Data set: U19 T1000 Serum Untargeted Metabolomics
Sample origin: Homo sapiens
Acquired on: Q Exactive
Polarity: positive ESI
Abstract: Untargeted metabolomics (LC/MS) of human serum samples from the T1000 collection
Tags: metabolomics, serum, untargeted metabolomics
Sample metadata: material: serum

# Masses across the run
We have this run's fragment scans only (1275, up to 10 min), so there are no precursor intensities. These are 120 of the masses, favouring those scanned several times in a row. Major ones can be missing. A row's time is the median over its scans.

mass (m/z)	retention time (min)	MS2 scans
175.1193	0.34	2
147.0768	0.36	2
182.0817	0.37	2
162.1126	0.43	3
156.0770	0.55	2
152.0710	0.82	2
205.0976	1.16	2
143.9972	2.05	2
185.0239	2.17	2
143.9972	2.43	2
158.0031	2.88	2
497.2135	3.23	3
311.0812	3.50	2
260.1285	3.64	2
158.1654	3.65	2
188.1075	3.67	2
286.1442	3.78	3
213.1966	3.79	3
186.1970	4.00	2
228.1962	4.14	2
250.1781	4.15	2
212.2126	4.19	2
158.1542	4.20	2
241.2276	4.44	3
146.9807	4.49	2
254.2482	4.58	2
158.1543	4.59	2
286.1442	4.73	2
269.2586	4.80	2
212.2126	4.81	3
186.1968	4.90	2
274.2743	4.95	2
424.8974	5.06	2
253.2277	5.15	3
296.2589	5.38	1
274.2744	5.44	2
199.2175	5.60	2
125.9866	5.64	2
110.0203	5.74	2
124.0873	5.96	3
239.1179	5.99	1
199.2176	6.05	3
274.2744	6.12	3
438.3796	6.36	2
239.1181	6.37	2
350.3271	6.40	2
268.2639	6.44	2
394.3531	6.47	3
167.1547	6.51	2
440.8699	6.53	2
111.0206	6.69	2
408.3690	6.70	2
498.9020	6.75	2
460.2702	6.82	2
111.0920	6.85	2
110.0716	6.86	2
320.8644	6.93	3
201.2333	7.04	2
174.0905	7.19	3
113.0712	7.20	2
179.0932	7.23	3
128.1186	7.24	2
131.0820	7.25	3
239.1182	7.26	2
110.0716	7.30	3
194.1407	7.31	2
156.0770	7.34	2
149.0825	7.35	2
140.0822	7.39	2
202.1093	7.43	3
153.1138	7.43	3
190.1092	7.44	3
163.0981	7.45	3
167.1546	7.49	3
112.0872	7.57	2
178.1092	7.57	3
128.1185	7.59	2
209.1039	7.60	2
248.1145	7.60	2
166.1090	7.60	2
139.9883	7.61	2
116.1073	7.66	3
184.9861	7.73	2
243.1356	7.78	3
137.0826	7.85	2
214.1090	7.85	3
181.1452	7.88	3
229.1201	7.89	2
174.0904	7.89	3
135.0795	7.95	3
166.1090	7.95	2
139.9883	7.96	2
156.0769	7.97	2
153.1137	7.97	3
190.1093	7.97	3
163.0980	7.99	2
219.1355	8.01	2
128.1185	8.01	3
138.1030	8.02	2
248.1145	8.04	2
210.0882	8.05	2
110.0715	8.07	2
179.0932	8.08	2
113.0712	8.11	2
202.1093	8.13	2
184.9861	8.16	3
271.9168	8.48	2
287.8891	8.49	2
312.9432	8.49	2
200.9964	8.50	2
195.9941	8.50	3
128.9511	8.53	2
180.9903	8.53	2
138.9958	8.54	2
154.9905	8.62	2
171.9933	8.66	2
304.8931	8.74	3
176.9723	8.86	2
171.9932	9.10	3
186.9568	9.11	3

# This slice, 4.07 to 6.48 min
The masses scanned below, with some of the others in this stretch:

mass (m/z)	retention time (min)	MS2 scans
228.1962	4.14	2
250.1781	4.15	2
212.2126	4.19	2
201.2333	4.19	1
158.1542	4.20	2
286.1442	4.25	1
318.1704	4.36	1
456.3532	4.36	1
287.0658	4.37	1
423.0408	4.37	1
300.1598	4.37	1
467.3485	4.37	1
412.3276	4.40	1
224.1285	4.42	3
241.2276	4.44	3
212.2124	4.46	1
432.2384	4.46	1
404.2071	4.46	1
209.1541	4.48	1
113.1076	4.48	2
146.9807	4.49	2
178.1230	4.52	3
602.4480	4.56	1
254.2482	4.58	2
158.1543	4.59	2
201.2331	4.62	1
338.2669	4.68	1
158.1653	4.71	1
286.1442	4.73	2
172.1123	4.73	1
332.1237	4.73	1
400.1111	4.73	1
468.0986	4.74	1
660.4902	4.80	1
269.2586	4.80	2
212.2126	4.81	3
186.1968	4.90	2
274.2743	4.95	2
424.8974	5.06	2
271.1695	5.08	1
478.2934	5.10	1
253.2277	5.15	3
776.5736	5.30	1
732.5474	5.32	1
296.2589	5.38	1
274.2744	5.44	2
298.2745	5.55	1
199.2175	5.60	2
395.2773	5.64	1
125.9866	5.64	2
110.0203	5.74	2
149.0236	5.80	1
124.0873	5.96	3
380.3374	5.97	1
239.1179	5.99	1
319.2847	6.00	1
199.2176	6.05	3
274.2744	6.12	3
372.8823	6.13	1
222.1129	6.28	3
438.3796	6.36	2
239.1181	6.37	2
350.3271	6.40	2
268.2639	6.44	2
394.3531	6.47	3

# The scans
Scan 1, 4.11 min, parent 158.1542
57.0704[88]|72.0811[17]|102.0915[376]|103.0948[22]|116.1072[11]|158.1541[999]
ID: Likely formula C9H19NO ([M+H]+, ion C9H20NO+). Estimated probability 0.98.
Peak assignments: 158.1541 precursor; 102.0915 C5H12NO+ loss of C4H8; 72.0811 C4H10N+ loss of C5H10O; 57.0704 C4H9+

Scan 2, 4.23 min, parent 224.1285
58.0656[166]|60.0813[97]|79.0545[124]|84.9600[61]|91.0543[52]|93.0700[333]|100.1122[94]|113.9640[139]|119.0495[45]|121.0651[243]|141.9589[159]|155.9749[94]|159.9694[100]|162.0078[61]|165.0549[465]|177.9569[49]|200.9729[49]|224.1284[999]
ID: Ion formula C12H18NO3+; adduct and structure open. Estimated probability 1.00.
Peak assignments: 224.1284 precursor; 165.0549 C9H9O3+ loss of C3H9N; 121.0651 C8H9O+; 119.0495 C8H7O+; 100.1122 C6H14N+; 93.0700 C7H9+; 91.0543 C7H7+; 79.0545 C6H7+; 60.0813 C3H10N+; 58.0656 C3H8N+

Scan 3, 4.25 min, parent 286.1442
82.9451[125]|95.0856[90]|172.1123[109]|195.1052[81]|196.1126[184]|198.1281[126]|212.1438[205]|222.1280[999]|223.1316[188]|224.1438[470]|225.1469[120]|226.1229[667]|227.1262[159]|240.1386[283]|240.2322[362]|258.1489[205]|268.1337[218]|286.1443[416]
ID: Likely formula C17H19NO3 ([M+H]+, ion C17H20NO3+). Estimated probability 0.88. Class: Indoles and derivatives.
Peak assignments: 286.1443 precursor; 268.1337 C17H18NO2+ loss of H2O; 258.1489 C16H20NO2+ loss of CO; 240.1386 C16H18NO+ loss of CH2O2; 226.1229 C15H16NO+ loss of C2H4O2; 224.1438 C16H18N+ loss of CH2O3; 222.1280 C16H16N+ loss of CH2O2 + H2O; 212.1438 C15H18N+ loss of C2H2O3; 198.1281 C14H16N+ loss of C3H4O3; 196.1126 C14H14N+ loss of C3H6O3; 172.1123 C12H14N+; 95.0856 C7H11+

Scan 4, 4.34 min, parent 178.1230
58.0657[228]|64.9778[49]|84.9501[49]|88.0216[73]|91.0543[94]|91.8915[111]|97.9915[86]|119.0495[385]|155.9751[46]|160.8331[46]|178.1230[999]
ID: Ion formula C11H16NO+; adduct and structure open. Estimated probability 1.00.
Peak assignments: 178.1230 precursor; 119.0495 C8H7O+ loss of C3H9N; 91.0543 C7H7+ loss of C4H9NO; 58.0657 C3H8N+

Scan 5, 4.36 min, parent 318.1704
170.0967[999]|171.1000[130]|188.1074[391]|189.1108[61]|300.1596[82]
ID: Ion formula C18H24NO4+; adduct and structure open. Estimated probability 0.95.
Peak assignments: 300.1596 C18H22NO3+ loss of H2O; 188.1074 C12H14NO+; 170.0967 C12H12N+

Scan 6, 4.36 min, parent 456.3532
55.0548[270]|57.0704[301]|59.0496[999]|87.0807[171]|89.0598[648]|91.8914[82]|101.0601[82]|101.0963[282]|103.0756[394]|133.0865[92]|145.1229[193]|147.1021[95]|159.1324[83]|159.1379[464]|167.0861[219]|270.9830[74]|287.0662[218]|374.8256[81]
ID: Likely formula C22H46O8 ([M+NH4]+, ion C22H50NO8+). Estimated probability 0.94. Class: Organooxygen compounds.
Peak assignments: 167.0861 C13H11+; 159.1379 C9H19O2+; 147.1021 C7H15O3+; 145.1229 C8H17O2+; 133.0865 C6H13O3+; 103.0756 C5H11O2+; 101.0963 C6H13O+; 101.0601 C5H9O2+; 89.0598 C4H9O2+; 87.0807 C5H11O+; 59.0496 C3H7O+; 57.0704 C4H9+; 55.0548 C4H7+

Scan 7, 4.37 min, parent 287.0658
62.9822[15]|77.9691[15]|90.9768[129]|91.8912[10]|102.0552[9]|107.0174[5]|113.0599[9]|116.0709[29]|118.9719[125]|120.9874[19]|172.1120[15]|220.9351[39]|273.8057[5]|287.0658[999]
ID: Low-mass fragments fit 116.0709 C5H10NO2+, 113.0599 C6H9O2+, 102.0552 C4H8NO2+.

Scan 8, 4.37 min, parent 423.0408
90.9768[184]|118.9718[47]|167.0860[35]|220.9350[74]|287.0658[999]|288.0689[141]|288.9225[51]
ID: Likely inorganic or metal-containing ion. Estimated probability 0.80.

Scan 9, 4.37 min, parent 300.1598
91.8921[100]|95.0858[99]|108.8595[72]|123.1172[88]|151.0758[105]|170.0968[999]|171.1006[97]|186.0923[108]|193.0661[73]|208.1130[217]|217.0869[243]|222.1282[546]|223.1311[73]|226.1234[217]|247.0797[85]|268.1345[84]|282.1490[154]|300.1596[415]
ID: Likely formula C18H21NO3 ([M+H]+, ion C18H22NO3+). Estimated probability 0.76.
Peak assignments: 300.1596 precursor; 282.1490 C18H20NO2+ loss of H2O; 268.1345 C17H18NO2+ loss of CH4O; 226.1234 C15H16NO+ loss of C3H6O2; 222.1282 C16H16N+ loss of C2H6O3; 217.0869 C13H13O3+ loss of C5H9N; 208.1130 C15H14N+ loss of C3H8O3; 186.0923 C12H12NO+; 170.0968 C12H12N+; 151.0758 C9H11O2+; 123.1172 C9H15+; 95.0858 C7H11+

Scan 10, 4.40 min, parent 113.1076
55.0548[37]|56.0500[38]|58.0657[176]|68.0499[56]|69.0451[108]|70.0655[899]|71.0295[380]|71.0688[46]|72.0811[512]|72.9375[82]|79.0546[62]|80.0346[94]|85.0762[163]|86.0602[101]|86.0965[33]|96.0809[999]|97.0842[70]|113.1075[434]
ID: Ion formula C6H13N2+; adduct and structure open. Estimated probability 1.00.
Peak assignments: 113.1075 precursor; 96.0809 C6H10N+ loss of NH3; 85.0762 C4H9N2+ loss of C2H4; 72.0811 C4H10N+ loss of C2H3N; 70.0655 C4H8N+ loss of C2H5N; 69.0451 C3H5N2+ loss of C3H8; 68.0499 C4H6N+ loss of C2H7N; 58.0657 C3H8N+ loss of C3H5N

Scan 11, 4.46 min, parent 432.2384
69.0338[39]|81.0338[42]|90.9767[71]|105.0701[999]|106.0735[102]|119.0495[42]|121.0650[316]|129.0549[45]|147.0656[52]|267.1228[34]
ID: Likely formula C24H30O6 ([M+NH4]+, ion C24H34NO6+). Estimated probability 0.96.
Peak assignments: 147.0656 C6H11O4+; 129.0549 C6H9O3+; 121.0650 C8H9O+; 119.0495 C8H7O+; 105.0701 C8H9+; 81.0338 C5H5O+

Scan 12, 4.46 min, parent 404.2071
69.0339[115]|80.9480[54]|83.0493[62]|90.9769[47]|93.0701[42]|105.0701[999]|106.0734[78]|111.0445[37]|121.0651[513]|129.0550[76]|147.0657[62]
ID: Likely formula C22H26O6 ([M+NH4]+, ion C22H30NO6+). Estimated probability 0.96.
Peak assignments: 147.0657 C6H11O4+; 129.0550 C6H9O3+; 121.0651 C8H9O+; 105.0701 C8H9+; 93.0701 C7H9+; 83.0493 C5H7O+; 69.0339 C4H5O+
Candidates for C22H26O6 [M+NH4]+, with the chance of each: Cc1ccc(C2OC3COC(c4ccc(C)cc4)OC3C(C(O)CO)O2)cc1 0.47; Cc1ccc(C2OCC(C(O)C(O)C3COC(c4ccc(C)cc4)O3)O2)cc1 0.09; Cc1ccccc1C1OC2COC(c3ccccc3C)OC2C(C(O)CO)O1 0.04; Cc1ccc(C2OCC(C3OC(c4ccc(C)cc4)OC3C(O)CO)O2)cc1 0.03; none of these 0.37

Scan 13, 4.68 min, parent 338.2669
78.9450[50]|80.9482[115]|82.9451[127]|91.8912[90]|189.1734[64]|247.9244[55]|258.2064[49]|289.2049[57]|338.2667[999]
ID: Ion formula C18H37NNaO3+; adduct and structure open. This ion alone may not settle the call.

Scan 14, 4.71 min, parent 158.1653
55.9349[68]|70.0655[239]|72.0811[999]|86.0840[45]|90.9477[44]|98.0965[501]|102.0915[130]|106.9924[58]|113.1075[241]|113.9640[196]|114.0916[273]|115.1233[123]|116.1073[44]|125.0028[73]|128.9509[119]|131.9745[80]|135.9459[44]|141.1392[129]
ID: Likely formula C8H19N3 ([M+H]+, ion C8H20N3+). Estimated probability 0.81.
Peak assignments: 141.1392 C8H17N2+ loss of NH3; 115.1233 C6H15N2+ loss of C2H5N; 113.1075 C6H13N2+ loss of C2H7N; 98.0965 C6H12N+ loss of C2H8N2; 72.0811 C4H10N+ loss of C4H10N2; 70.0655 C4H8N+ loss of C4H12N2
Candidates for C8H19N3 [M+H]+, with the chance of each: 1,4,7-Triazacycloundecane, C1CCNCCNCCNC1 0.16; 1,4,8-triazacycloundecane, C1CNCCCNCCNC1 0.04; none of these 0.80

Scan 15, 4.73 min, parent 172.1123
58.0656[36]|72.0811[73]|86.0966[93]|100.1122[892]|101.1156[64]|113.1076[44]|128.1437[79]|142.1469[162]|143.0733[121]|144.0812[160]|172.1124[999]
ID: Ion formula C12H14N+; adduct and structure open.

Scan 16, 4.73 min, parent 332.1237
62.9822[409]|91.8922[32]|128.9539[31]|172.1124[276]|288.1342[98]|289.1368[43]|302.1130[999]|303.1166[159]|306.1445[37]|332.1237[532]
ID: Losses from the precursor: CH2O to 302.1130. Low-mass fragments fit 172.1124 C12H14N+.

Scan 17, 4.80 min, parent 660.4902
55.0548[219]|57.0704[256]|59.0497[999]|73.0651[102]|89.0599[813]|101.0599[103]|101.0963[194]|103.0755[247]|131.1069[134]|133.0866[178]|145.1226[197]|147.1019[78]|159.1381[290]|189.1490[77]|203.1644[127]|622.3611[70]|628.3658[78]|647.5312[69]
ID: Likely formula C32H66O12 ([M+NH4]+, ion C32H70NO12+). Estimated probability 0.75.
Peak assignments: 203.1644 C11H23O3+; 189.1490 C10H21O3+; 159.1381 C9H19O2+; 147.1019 C7H15O3+; 145.1226 C8H17O2+; 133.0866 C6H13O3+; 131.1069 C7H15O2+; 103.0755 C5H11O2+; 101.0963 C6H13O+; 101.0599 C5H9O2+; 89.0599 C4H9O2+; 73.0651 C4H9O+; 59.0497 C3H7O+; 57.0704 C4H9+; 55.0548 C4H7+

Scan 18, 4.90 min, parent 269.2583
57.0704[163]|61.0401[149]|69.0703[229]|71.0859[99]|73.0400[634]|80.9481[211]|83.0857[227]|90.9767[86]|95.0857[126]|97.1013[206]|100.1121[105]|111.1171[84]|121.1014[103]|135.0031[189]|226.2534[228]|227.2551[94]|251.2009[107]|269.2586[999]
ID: Best ion formula, uncertain: C16H33N2O+. Estimated probability 0.62.
Peak assignments: 269.2586 precursor; 226.2534 C15H32N+ loss of HNCO; 121.1014 C9H13+; 111.1171 C8H15+; 100.1121 C6H14N+; 97.1013 C7H13+; 95.0857 C7H11+; 83.0857 C6H11+; 73.0400 C2H5N2O+; 71.0859 C5H11+; 69.0703 C5H9+; 57.0704 C4H9+

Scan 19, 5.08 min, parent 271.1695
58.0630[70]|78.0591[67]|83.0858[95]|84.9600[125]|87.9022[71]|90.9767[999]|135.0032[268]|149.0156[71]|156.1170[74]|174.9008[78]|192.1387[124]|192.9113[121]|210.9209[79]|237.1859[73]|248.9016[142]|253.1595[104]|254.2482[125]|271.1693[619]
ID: Best ion formula, uncertain: C18H23O2+. This spectrum alone may not be enough to confirm it. Much of the strong signal is not assigned to this ion.

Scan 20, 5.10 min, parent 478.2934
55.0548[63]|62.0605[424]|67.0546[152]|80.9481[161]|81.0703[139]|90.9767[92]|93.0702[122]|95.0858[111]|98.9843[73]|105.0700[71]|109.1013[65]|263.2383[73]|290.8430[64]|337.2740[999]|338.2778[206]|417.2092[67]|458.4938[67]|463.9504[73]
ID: lysophosphatidylethanolamine; LPE 18:2; C23H44NO7P; [M+H]+.
Peak assignments: 337.2740 C21H37O3+; 263.2383 C18H31O+; 109.1013 C8H13+; 105.0700 C8H9+; 98.9843 H4O4P+; 95.0858 C7H11+; 93.0702 C7H9+; 81.0703 C6H9+; 67.0546 C5H7+; 62.0605 C2H8NO+; 55.0548 C4H7+

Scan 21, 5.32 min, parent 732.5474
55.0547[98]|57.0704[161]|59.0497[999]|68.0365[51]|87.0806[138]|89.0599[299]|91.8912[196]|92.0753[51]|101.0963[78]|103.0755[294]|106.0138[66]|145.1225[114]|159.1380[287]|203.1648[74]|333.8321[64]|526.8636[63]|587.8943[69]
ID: Likely formula C36H74O13 ([M+NH4]+, ion C36H78NO13+). Estimated probability 0.90. Class: Organooxygen compounds.
Peak assignments: 203.1648 C11H23O3+; 159.1380 C9H19O2+; 145.1225 C8H17O2+; 103.0755 C5H11O2+; 101.0963 C6H13O+; 89.0599 C4H9O2+; 87.0806 C5H11O+; 59.0497 C3H7O+; 57.0704 C4H9+; 55.0547 C4H7+

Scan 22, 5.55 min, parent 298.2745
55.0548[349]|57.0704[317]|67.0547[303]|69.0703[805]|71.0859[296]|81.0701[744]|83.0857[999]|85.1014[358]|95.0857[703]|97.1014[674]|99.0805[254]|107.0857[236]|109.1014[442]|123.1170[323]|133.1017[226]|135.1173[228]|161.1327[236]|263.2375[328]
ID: Ion formula C18H36NO2+; adduct and structure open. Estimated probability 1.00.
Peak assignments: 263.2375 C18H31O+ loss of H2O + NH3; 161.1327 C12H17+; 135.1173 C10H15+; 133.1017 C10H13+; 123.1170 C9H15+; 109.1014 C8H13+; 107.0857 C8H11+; 99.0805 C6H11O+; 97.1014 C7H13+; 95.0857 C7H11+; 85.1014 C6H13+; 83.0857 C6H11+; 81.0701 C6H9+; 71.0859 C5H11+; 69.0703 C5H9+; 67.0547 C5H7+; 57.0704 C4H9+; 55.0548 C4H7+

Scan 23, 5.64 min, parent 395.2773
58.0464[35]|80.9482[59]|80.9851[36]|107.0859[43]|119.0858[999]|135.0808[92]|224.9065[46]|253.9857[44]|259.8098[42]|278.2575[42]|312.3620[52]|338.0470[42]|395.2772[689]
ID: Likely formula C21H40O5 ([M+Na]+, ion C21H40NaO5+). This ion alone may not settle the call. Estimated probability 0.92.
Peak assignments: 395.2772 precursor; 135.0808 C9H11O+; 119.0858 C9H11+; 107.0859 C8H11+

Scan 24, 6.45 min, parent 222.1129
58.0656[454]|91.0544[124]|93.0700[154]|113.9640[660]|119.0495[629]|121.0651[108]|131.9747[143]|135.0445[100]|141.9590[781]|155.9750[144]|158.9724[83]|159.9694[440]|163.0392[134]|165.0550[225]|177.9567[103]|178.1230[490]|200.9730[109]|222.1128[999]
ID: Best ion formula, uncertain: C12H16NO3+.

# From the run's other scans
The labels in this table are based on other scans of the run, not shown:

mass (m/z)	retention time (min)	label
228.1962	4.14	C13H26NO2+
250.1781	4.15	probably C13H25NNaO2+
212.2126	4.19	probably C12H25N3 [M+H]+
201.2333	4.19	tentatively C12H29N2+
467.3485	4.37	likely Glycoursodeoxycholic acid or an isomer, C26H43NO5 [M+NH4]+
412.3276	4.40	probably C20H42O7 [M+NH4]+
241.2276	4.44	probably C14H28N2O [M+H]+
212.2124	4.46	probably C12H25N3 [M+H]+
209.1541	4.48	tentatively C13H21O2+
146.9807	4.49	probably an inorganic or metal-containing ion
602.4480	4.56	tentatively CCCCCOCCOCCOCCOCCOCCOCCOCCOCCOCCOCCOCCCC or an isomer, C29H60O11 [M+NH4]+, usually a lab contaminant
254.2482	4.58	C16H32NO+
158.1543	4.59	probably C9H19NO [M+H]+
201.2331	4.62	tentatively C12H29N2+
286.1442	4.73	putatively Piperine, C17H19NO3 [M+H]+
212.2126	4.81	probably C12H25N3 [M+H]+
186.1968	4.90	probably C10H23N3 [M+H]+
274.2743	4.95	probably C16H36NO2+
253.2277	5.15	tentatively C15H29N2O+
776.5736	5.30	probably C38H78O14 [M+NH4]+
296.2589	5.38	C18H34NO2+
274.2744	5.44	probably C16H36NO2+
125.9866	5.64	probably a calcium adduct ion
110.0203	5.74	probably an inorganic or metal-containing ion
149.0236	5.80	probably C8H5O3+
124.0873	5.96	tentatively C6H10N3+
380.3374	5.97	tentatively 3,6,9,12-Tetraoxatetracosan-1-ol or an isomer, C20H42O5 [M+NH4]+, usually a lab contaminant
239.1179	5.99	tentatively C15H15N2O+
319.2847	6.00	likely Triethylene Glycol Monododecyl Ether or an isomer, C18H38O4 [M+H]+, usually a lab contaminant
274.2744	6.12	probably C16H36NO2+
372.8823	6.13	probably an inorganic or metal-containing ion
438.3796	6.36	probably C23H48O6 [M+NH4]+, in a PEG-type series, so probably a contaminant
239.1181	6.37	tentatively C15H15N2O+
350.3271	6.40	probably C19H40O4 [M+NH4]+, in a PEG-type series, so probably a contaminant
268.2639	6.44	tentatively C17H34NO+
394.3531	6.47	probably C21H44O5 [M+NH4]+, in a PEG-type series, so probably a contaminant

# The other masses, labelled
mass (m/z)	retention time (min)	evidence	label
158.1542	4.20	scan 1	probably C9H19NO [M+H]+
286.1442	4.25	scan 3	probably C17H19NO3 [M+H]+
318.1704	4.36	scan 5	C18H24NO4+
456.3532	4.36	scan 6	probably C22H46O8 [M+NH4]+
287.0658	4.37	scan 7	unknown
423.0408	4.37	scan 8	probably an inorganic or metal-containing ion
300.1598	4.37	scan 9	probably C18H21NO3 [M+H]+
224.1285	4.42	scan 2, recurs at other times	C12H18NO3+ (perhaps background, or a peak's tail)
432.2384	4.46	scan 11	probably C24H30O6 [M+NH4]+
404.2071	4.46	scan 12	probably C22H26O6 [M+NH4]+
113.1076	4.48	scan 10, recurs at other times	C6H13N2+ (perhaps background, or a peak's tail)
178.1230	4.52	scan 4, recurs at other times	C11H16NO+ (perhaps background, or a peak's tail)
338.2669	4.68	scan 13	probably C18H37NNaO3+
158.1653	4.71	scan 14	probably C8H19N3 [M+H]+
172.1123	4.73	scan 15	probably C12H14N+
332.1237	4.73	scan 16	unknown
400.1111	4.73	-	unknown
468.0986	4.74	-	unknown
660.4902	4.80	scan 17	probably C32H66O12 [M+NH4]+
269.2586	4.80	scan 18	tentatively C16H33N2O+
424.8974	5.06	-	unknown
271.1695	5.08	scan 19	tentatively C18H23O2+ (the spectrum may be mixed)
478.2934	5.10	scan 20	LPE 18:2, C23H44NO7P [M+H]+
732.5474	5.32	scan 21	probably C36H74O13 [M+NH4]+
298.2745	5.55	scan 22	C18H36NO2+
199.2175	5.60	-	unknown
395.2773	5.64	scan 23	probably C21H40O5 [M+Na]+
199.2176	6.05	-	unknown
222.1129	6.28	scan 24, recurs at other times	tentatively C12H16NO3+ (perhaps background, or a peak's tail)